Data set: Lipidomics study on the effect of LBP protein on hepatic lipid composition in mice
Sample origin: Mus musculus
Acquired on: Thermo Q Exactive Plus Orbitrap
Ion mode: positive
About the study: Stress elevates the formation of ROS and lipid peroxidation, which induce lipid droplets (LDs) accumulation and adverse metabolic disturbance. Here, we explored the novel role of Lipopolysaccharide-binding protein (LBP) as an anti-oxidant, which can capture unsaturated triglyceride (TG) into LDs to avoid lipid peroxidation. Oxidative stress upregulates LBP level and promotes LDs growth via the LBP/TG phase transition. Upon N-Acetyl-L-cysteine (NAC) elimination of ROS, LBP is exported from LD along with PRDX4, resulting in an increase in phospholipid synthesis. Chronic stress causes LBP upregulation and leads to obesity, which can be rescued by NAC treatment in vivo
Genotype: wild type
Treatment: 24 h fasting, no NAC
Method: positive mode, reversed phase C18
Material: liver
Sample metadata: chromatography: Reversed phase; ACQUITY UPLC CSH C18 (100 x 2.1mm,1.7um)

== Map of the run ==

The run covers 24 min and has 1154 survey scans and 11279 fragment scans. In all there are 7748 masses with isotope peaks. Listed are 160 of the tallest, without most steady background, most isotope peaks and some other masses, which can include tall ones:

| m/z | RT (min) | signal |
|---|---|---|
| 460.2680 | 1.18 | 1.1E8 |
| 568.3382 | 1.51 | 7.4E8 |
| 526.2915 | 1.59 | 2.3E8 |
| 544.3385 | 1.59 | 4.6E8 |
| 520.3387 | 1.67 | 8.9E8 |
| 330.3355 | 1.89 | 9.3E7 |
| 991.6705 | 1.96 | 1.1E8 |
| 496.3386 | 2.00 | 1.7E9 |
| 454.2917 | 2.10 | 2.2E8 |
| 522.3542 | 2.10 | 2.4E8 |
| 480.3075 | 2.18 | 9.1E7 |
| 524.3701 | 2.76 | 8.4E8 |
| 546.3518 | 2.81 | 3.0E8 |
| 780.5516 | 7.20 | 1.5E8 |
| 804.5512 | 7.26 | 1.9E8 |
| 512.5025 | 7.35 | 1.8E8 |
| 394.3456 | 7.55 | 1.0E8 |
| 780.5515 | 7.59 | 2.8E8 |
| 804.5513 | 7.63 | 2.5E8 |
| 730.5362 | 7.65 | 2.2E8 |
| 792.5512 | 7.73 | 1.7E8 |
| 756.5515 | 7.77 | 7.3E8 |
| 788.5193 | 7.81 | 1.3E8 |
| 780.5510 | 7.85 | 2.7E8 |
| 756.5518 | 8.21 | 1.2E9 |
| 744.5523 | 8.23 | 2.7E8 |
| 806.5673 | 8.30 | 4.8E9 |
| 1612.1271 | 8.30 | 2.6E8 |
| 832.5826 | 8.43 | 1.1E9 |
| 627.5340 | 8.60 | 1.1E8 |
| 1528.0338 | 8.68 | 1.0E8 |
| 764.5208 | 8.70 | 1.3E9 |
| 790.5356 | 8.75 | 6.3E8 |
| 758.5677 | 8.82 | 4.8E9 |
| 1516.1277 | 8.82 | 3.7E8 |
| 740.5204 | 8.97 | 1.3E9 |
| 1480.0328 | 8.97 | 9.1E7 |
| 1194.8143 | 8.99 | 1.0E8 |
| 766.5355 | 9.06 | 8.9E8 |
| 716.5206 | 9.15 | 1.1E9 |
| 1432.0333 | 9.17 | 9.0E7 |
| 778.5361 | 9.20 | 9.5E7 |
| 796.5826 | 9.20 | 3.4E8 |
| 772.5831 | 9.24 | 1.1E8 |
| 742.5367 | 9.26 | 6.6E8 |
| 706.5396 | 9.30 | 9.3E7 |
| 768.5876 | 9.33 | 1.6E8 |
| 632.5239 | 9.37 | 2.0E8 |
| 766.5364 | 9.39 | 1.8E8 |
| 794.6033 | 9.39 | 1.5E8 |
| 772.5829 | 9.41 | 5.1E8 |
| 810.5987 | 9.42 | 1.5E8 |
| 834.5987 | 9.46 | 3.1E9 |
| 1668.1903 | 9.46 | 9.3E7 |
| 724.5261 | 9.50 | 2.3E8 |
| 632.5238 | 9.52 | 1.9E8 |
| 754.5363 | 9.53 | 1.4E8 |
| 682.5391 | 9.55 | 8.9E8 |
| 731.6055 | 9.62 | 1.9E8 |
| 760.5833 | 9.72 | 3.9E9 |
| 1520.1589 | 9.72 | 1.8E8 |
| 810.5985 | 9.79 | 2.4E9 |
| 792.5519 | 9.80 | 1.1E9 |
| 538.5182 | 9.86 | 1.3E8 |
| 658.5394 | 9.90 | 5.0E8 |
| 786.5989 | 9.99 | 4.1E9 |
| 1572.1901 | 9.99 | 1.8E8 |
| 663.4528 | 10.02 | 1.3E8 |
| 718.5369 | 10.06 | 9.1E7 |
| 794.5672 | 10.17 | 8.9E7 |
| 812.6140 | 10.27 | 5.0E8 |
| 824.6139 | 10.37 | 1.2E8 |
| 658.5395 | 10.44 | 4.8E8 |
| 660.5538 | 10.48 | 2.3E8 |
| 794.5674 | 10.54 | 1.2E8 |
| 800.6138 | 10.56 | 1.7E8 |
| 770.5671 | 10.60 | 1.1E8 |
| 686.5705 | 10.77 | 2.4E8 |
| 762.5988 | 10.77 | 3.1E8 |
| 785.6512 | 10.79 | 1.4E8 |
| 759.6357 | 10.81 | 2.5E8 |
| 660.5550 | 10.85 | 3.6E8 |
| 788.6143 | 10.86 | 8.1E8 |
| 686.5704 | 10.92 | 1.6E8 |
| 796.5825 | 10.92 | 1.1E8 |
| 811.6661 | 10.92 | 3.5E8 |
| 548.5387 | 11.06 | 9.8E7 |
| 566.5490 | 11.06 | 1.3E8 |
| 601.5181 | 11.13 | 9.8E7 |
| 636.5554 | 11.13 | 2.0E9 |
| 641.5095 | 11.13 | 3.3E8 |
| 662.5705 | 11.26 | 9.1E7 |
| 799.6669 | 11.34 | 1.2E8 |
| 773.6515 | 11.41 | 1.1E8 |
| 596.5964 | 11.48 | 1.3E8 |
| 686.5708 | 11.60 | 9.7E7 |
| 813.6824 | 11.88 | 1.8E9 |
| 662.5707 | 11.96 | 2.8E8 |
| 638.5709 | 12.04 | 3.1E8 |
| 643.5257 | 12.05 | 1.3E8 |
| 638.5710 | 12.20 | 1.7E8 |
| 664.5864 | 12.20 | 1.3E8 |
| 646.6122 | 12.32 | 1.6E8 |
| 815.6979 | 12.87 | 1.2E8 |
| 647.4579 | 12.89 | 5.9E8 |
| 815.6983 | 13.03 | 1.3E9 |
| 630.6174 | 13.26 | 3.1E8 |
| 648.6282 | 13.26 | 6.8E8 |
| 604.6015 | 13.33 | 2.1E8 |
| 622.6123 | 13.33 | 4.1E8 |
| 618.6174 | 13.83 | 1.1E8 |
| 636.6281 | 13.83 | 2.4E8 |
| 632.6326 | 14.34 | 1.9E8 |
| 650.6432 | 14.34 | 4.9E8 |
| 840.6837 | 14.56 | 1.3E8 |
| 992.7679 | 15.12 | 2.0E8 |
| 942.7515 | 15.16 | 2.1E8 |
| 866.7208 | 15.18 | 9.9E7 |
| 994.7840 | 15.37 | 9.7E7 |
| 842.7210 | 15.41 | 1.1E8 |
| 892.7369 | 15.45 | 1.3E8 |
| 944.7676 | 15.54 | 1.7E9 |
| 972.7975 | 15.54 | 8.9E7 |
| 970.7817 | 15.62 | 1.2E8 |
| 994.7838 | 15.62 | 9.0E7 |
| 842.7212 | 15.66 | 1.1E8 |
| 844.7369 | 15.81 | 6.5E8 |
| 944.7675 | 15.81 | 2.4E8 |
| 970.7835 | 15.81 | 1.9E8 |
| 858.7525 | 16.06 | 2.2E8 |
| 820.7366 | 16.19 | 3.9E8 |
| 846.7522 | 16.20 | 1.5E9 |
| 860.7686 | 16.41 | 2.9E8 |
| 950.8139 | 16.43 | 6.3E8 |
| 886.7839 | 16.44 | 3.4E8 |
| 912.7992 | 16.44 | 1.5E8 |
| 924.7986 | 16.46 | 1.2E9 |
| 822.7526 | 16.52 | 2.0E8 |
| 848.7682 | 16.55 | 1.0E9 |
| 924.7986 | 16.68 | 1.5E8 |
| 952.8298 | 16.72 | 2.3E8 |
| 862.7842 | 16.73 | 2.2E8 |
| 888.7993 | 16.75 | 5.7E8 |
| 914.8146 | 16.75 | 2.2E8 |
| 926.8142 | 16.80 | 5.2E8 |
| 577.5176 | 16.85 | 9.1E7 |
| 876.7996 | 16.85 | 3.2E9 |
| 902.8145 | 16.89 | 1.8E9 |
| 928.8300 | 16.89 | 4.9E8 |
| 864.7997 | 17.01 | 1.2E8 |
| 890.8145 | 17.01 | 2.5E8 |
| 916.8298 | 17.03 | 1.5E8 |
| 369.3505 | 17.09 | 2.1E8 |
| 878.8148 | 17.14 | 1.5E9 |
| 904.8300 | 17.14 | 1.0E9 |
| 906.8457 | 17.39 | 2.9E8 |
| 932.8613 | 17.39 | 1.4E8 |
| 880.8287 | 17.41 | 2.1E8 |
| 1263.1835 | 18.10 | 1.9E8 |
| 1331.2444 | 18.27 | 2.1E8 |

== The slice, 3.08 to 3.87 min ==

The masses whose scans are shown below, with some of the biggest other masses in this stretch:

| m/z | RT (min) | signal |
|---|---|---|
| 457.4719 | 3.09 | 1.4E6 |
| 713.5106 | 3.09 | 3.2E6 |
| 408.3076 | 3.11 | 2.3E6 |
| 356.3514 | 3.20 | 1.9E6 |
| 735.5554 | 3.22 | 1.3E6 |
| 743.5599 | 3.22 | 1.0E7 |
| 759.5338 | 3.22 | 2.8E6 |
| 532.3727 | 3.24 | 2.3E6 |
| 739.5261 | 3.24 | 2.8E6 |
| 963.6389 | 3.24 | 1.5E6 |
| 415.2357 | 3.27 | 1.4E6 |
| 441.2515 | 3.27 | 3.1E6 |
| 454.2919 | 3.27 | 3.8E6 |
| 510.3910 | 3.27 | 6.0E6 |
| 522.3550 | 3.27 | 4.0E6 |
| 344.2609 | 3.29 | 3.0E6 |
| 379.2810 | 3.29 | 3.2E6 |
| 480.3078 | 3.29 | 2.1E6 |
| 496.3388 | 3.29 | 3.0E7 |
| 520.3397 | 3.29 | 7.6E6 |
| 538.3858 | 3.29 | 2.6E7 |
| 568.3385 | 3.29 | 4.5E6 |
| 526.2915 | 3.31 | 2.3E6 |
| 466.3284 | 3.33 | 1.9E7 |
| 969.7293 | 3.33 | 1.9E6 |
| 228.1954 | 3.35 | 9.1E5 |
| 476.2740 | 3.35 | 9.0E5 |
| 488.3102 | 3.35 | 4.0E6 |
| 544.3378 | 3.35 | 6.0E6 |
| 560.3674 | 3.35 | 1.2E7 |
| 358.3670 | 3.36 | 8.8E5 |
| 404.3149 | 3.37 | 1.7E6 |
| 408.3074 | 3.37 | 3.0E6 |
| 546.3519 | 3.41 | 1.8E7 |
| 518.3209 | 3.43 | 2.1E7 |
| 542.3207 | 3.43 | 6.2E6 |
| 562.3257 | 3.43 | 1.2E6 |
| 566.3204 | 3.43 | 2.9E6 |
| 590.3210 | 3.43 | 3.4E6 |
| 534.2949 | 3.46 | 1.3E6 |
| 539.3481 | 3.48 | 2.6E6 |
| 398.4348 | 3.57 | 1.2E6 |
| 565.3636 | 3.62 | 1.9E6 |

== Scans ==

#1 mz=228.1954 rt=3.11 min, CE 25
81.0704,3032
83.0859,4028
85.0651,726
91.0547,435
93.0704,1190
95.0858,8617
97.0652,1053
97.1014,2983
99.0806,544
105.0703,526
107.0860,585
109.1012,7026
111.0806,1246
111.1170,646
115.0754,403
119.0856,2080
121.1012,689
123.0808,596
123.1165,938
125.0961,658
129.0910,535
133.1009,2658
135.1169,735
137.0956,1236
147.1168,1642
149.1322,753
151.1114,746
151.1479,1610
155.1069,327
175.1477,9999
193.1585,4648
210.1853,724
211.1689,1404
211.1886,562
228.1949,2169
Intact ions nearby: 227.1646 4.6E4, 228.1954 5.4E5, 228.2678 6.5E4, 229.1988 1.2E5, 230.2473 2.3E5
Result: Ion formula C13H26NO2+; adduct and structure open. Likely class: Fatty Acyls.
Peak formulas, by exact mass: m/z 228.1949 C13H26NO2+ (precursor); m/z 211.1689 C13H23O2+ (NH3 lost); m/z 210.1853 C13H24NO+ (H2O lost); m/z 193.1585 C13H21O+ (H2O + NH3 lost); m/z 175.1477 C13H19+ (2 H2O + NH3 lost); m/z 151.1479 C11H19+ (C2H7NO2 lost); m/z 151.1114 C10H15O+; m/z 149.1322 C11H17+; m/z 147.1168 C11H15+; m/z 135.1169 C10H15+; m/z 133.1009 C10H13+; m/z 129.0910 C7H13O2+ (C6H13N lost); m/z 125.0961 C8H13O+; m/z 123.1165 C9H15+; m/z 123.0808 C8H11O+; m/z 121.1012 C9H13+; m/z 119.0856 C9H11+; m/z 115.0754 C6H11O2+; m/z 111.1170 C8H15+; m/z 111.0806 C7H11O+; m/z 109.1012 C8H13+; m/z 107.0860 C8H11+; m/z 105.0703 C8H9+; m/z 99.0806 C6H11O+; m/z 97.1014 C7H13+; m/z 97.0652 C6H9O+; m/z 95.0858 C7H11+; m/z 93.0704 C7H9+; m/z 91.0547 C7H7+; m/z 85.0651 C5H9O+; m/z 83.0859 C6H11+; m/z 81.0704 C6H9+

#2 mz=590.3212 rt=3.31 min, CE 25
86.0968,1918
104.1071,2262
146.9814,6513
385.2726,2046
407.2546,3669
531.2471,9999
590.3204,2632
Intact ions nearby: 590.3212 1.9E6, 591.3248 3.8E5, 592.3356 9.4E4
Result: A weak lead: LPC 22:6, C30H50NO7P, [M+Na]+.
Peak formulas, by exact mass: m/z 590.3204 C30H50NNaO7P+ (precursor); m/z 531.2471 C27H41NaO7P+ (C3H9N lost); m/z 146.9814 C2H5NaO4P+; m/z 104.1071 C5H14NO+; m/z 86.0968 C5H12N+

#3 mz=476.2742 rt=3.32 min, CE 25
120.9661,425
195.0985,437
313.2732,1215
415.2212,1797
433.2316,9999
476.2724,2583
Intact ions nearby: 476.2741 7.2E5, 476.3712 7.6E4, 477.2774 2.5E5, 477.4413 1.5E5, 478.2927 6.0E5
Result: Likely formula C21H44NO7P ([M+Na]+, ion C21H44NNaO7P+).
Peak formulas, by exact mass: m/z 476.2724 C21H44NNaO7P+ (precursor); m/z 433.2316 C19H39NaO7P+ (C2H5N lost); m/z 415.2212 C19H37NaO6P+ (C2H7NO lost); m/z 313.2732 C19H37O3+; m/z 195.0985 C9H16NaO3+

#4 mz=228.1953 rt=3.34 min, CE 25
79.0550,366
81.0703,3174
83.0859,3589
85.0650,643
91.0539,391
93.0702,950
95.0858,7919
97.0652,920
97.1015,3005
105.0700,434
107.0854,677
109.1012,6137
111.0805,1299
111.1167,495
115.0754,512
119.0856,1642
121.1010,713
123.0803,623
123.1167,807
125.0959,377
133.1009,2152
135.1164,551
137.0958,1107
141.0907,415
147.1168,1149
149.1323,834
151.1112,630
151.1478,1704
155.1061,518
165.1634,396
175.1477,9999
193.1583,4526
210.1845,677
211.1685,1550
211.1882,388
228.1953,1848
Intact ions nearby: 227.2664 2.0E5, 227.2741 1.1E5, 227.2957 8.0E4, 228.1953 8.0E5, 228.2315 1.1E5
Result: Ion formula C13H26NO2+; adduct and structure open. Likely class: Fatty Acyls.
Peak formulas, by exact mass: m/z 228.1953 C13H26NO2+ (precursor); m/z 193.1583 C13H21O+ (H2O + NH3 lost); m/z 175.1477 C13H19+ (2 H2O + NH3 lost); m/z 155.1061 C9H15O2+ (C4H11N lost); m/z 151.1478 C11H19+ (C2H7NO2 lost); m/z 151.1112 C10H15O+; m/z 149.1323 C11H17+; m/z 147.1168 C11H15+; m/z 141.0907 C8H13O2+ (C5H13N lost); m/z 135.1164 C10H15+; m/z 133.1009 C10H13+; m/z 123.1167 C9H15+; m/z 123.0803 C8H11O+; m/z 121.1010 C9H13+; m/z 119.0856 C9H11+; m/z 115.0754 C6H11O2+; m/z 111.1167 C8H15+; m/z 111.0805 C7H11O+; m/z 109.1012 C8H13+; m/z 107.0854 C8H11+; m/z 105.0700 C8H9+; m/z 97.1015 C7H13+; m/z 97.0652 C6H9O+; m/z 95.0858 C7H11+; m/z 93.0702 C7H9+; m/z 85.0650 C5H9O+; m/z 83.0859 C6H11+; m/z 81.0703 C6H9+

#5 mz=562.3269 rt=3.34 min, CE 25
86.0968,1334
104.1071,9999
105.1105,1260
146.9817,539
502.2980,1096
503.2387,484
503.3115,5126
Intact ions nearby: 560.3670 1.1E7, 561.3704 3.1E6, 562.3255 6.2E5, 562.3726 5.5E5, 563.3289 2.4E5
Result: Likely the lipid LPC 18:0 (C26H54NO7P, [M+K]+).
Peak formulas, by exact mass: m/z 104.1071 C5H14NO+; m/z 86.0968 C5H12N+

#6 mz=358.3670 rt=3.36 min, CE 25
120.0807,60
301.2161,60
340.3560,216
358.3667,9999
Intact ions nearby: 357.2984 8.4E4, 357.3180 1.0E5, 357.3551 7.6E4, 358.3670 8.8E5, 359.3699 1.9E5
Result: Tentative composition C22H48NO2+.

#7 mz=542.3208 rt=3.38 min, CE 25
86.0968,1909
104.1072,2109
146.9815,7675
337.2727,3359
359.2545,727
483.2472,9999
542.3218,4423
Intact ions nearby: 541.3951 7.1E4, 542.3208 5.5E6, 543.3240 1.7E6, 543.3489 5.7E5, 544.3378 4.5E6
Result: Likely formula C26H50NO7P ([M+Na]+, ion C26H50NNaO7P+).
Peak formulas, by exact mass: m/z 542.3218 C26H50NNaO7P+ (precursor); m/z 483.2472 C23H41NaO7P+ (C3H9N lost); m/z 359.2545 C21H36NaO3+; m/z 146.9815 C2H5NaO4P+; m/z 104.1072 C5H14NO+; m/z 86.0968 C5H12N+

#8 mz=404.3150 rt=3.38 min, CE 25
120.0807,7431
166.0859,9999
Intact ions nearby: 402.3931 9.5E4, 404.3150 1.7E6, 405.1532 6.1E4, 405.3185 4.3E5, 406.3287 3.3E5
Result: Phe-C16:0, C25H41NO3, [M+H]+, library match (level 2). SMILES CCCCCCCCCCCCCCCC(=O)NC(Cc1ccccc1)C(=O)O The spectrum does not separate it from FA 16:0 amide of phenylalanine.
Peak formulas, by exact mass: m/z 166.0859 C9H12NO2+; m/z 120.0807 C8H10N+

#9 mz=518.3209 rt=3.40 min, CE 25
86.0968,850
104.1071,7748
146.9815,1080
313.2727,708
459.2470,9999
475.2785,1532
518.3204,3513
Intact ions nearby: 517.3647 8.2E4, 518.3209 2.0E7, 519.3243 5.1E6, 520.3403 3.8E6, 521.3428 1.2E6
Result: [M+Na]+ of LPC 16:0, C24H50NO7P; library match, given at the level the spectrum supports.
Peak formulas, by exact mass: m/z 518.3204 C24H50NNaO7P+ (precursor); m/z 459.2470 C21H41NaO7P+ (C3H9N lost); m/z 146.9815 C2H5NaO4P+; m/z 104.1071 C5H14NO+; m/z 86.0968 C5H12N+

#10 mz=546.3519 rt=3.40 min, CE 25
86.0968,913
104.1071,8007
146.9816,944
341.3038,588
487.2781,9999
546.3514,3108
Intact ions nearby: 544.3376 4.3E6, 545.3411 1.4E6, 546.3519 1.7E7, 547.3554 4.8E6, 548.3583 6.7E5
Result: Elutes with scan 5, and the two masses fit one molecule, C26H54NO7P, as [M+K]+ there and [M+Na]+ here. C26H54NO7P, seen as [M+Na]+: LPC 18:0.
Peak formulas, by exact mass: m/z 546.3514 C26H54NNaO7P+ (precursor); m/z 487.2781 C23H45NaO7P+ (C3H9N lost); m/z 146.9816 C2H5NaO4P+; m/z 104.1071 C5H14NO+; m/z 86.0968 C5H12N+

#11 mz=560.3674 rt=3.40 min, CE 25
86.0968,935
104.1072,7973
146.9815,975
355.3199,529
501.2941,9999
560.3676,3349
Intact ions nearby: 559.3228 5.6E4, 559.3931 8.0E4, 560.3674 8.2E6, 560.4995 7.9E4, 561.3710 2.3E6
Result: Likely formula C27H56NO7P ([M+Na]+, ion C27H56NNaO7P+).
Peak formulas, by exact mass: m/z 560.3676 C27H56NNaO7P+ (precursor); m/z 501.2941 C24H47NaO7P+ (C3H9N lost); m/z 355.3199 C22H43O3+; m/z 146.9815 C2H5NaO4P+; m/z 104.1072 C5H14NO+; m/z 86.0968 C5H12N+

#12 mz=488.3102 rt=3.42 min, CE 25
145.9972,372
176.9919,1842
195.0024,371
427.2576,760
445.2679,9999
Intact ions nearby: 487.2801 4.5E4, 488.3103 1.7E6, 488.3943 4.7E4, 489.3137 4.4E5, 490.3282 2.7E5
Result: Likely the lipid LPE O-18:1 (C23H48NO6P, [M+Na]+).
Peak formulas, by exact mass: m/z 445.2679 C21H43NaO6P+ (C2H5N lost); m/z 427.2576 C21H41NaO5P+ (C2H7NO lost); m/z 176.9919 C3H7NaO5P+

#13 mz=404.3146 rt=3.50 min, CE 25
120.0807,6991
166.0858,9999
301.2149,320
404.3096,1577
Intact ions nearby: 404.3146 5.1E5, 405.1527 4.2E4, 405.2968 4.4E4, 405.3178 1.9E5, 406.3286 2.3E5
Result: Likely Phe-C16:0, CCCCCCCCCCCCCCCC(=O)NC(Cc1ccccc1)C(=O)O or a close isomer (C25H41NO3, [M+H]+). Likely class: Carboxylic acids and derivatives.
Peak formulas, by exact mass: m/z 166.0858 C9H12NO2+; m/z 120.0807 C8H10N+

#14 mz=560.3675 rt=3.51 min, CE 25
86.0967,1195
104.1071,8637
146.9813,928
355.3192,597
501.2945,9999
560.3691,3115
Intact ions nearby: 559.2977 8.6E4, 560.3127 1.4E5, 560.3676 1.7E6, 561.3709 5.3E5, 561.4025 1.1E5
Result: Likely formula C27H56NO7P ([M+Na]+, ion C27H56NNaO7P+).
Peak formulas, by exact mass: m/z 560.3691 C27H56NNaO7P+ (precursor); m/z 501.2945 C24H47NaO7P+ (C3H9N lost); m/z 146.9813 C2H5NaO4P+; m/z 104.1071 C5H14NO+; m/z 86.0967 C5H12N+

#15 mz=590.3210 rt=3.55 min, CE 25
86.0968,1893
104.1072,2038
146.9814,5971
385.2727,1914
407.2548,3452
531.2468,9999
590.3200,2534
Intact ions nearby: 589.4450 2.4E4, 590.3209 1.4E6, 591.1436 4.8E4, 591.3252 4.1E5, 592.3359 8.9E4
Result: A weak lead: LPC 22:6, C30H50NO7P, [M+Na]+.
Peak formulas, by exact mass: m/z 590.3200 C30H50NNaO7P+ (precursor); m/z 531.2468 C27H41NaO7P+ (C3H9N lost); m/z 146.9814 C2H5NaO4P+; m/z 104.1072 C5H14NO+; m/z 86.0968 C5H12N+

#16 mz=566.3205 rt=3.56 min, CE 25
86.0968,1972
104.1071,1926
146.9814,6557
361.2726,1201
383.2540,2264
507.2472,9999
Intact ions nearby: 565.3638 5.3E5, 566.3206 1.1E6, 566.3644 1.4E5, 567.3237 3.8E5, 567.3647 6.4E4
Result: Likely the lipid LPC 20:4 (C28H50NO7P, [M+Na]+).
Peak formulas, by exact mass: m/z 507.2472 C25H41NaO7P+ (C3H9N lost); m/z 146.9814 C2H5NaO4P+; m/z 104.1071 C5H14NO+; m/z 86.0968 C5H12N+

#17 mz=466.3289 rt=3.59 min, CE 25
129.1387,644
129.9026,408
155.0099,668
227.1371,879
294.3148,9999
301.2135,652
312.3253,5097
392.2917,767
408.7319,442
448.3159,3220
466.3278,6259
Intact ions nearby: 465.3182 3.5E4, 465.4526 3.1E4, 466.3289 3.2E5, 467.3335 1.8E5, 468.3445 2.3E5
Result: Elutes with scan 12, and together they fit one molecule, C23H48NO6P, as [M+Na]+ there and [M+H]+ here. Lipid LPE O-18:1 (C23H48NO6P, [M+H]+), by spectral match. The chain is known only by its carbons and double bonds.
Peak formulas, by exact mass: m/z 466.3278 C23H49NO6P+ (precursor); m/z 392.2917 C20H43NO4P+ (C3H6O2 lost); m/z 312.3253 C20H42NO+; m/z 294.3148 C20H40N+; m/z 155.0099 C3H8O5P+

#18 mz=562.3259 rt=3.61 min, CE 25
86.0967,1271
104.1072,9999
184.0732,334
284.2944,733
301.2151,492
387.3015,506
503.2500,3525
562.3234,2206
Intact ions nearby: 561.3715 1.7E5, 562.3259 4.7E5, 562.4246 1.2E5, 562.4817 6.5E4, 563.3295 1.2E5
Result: A weak lead: LPC 18:0, C26H54NO7P, [M+K]+.
Peak formulas, by exact mass: m/z 562.3234 C26H54KNO7P+ (precursor); m/z 284.2944 C18H38NO+; m/z 104.1072 C5H14NO+; m/z 86.0967 C5H12N+

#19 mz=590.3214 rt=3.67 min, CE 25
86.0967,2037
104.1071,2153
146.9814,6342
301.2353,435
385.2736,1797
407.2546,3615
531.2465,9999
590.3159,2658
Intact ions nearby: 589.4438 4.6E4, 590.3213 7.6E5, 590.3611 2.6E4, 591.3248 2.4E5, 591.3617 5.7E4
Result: A weak lead: LPC 22:6, C30H50NO7P, [M+Na]+.
Peak formulas, by exact mass: m/z 590.3159 C30H50NNaO7P+ (precursor); m/z 531.2465 C27H41NaO7P+ (C3H9N lost); m/z 146.9814 C2H5NaO4P+; m/z 104.1071 C5H14NO+; m/z 86.0967 C5H12N+

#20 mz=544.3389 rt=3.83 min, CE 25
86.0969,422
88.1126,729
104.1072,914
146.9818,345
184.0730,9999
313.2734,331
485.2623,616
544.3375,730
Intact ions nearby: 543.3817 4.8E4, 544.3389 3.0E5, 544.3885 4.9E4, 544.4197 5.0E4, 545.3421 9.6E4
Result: This mass peaks at the same time as that of scan 16, and the two masses fit one molecule, C28H50NO7P, as [M+Na]+ there and [M+H]+ here. Likely the lipid LPC 20:4 (C28H50NO7P, [M+H]+).
Peak formulas, by exact mass: m/z 544.3375 C28H51NO7P+ (precursor); m/z 184.0730 C5H15NO4P+; m/z 104.1072 C5H14NO+; m/z 88.1126 C5H14N+; m/z 86.0969 C5H12N+

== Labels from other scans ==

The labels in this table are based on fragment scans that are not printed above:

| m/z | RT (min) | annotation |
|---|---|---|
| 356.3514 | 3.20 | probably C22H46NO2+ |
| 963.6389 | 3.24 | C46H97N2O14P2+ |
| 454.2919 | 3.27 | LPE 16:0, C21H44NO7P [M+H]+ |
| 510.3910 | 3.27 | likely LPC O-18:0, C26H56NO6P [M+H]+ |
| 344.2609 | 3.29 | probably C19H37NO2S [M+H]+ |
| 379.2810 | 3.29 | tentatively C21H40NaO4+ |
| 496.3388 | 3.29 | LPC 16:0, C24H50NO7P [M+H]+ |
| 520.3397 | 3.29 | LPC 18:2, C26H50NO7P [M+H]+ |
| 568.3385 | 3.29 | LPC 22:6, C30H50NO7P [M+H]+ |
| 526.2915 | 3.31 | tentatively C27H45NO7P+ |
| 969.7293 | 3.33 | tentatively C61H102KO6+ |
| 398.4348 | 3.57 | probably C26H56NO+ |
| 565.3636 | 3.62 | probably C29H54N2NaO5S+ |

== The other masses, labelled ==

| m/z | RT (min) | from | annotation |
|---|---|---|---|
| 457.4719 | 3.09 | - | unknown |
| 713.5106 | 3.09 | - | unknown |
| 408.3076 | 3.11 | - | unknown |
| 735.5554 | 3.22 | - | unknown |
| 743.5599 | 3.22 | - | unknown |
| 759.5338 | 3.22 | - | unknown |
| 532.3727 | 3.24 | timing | probably [M+Na]+ of the molecule that gives 510.3910 (likely LPC O-18:0) |
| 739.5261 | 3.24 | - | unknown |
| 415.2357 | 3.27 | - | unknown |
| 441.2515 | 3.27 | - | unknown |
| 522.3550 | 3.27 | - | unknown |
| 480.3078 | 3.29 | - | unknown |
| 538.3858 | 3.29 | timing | probably [M+H]+ of the molecule that gives 560.3674 (C27H56NO7P) |
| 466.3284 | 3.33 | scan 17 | putatively LPE O-18:1, C23H48NO6P [M+H]+ |
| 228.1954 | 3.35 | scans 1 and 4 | C13H26NO2+ |
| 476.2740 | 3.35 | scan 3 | probably C21H44NO7P [M+Na]+ |
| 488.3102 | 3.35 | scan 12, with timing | probably [M+Na]+ of the molecule that gives 466.3284 (putatively LPE O-18:1) |
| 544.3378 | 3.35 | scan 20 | likely LPC 20:4, C28H50NO7P [M+H]+ |
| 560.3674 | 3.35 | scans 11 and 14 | probably C27H56NO7P [M+Na]+ |
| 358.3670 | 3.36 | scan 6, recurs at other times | tentatively C22H48NO2+ (perhaps background, or a peak's tail) |
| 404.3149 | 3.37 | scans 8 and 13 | putatively Phe-C16:0 or an isomer, C25H41NO3 [M+H]+ |
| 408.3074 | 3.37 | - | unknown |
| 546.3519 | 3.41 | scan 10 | putatively LPC 18:0, C26H54NO7P [M+Na]+ |
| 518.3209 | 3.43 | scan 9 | putatively LPC 16:0, C24H50NO7P [M+Na]+ |
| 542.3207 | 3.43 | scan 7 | probably C26H50NO7P [M+Na]+ |
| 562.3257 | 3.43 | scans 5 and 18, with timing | probably [M+K]+ of the molecule that gives 546.3519 (putatively LPC 18:0) |
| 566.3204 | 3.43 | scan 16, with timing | probably [M+Na]+ of the molecule that gives 544.3378 (likely LPC 20:4) |
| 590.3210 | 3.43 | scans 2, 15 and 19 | tentatively LPC 22:6, C30H50NO7P [M+Na]+ |
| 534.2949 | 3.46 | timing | probably [M+K]+ of the molecule that gives 518.3209 (putatively LPC 16:0) |
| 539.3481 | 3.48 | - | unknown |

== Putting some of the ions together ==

- At 3.27 min, 2 masses probably come from one molecule, likely LPC O-18:0 (C26H56NO6P): 510.3910 [M+H]+ and 532.3727 [M+Na]+.
- At 3.33 min, 2 masses probably come from one molecule, putatively LPE O-18:1 (C23H48NO6P): 466.3284 [M+H]+ and 488.3102 [M+Na]+.
- At 3.35 min, 2 masses probably come from one molecule, likely LPC 20:4 (C28H50NO7P): 544.3378 [M+H]+ and 566.3204 [M+Na]+.
- At 3.35 min, 2 masses probably come from one molecule, C27H56NO7P: 560.3674 [M+Na]+ and 538.3858 [M+H]+.
- At 3.41 min, 2 masses probably come from one molecule, putatively LPC 18:0 (C26H54NO7P): 546.3519 [M+Na]+ and 562.3257 [M+K]+.
- At 3.43 min, 2 masses probably come from one molecule, putatively LPC 16:0 (C24H50NO7P): 518.3209 [M+Na]+ and 534.2949 [M+K]+.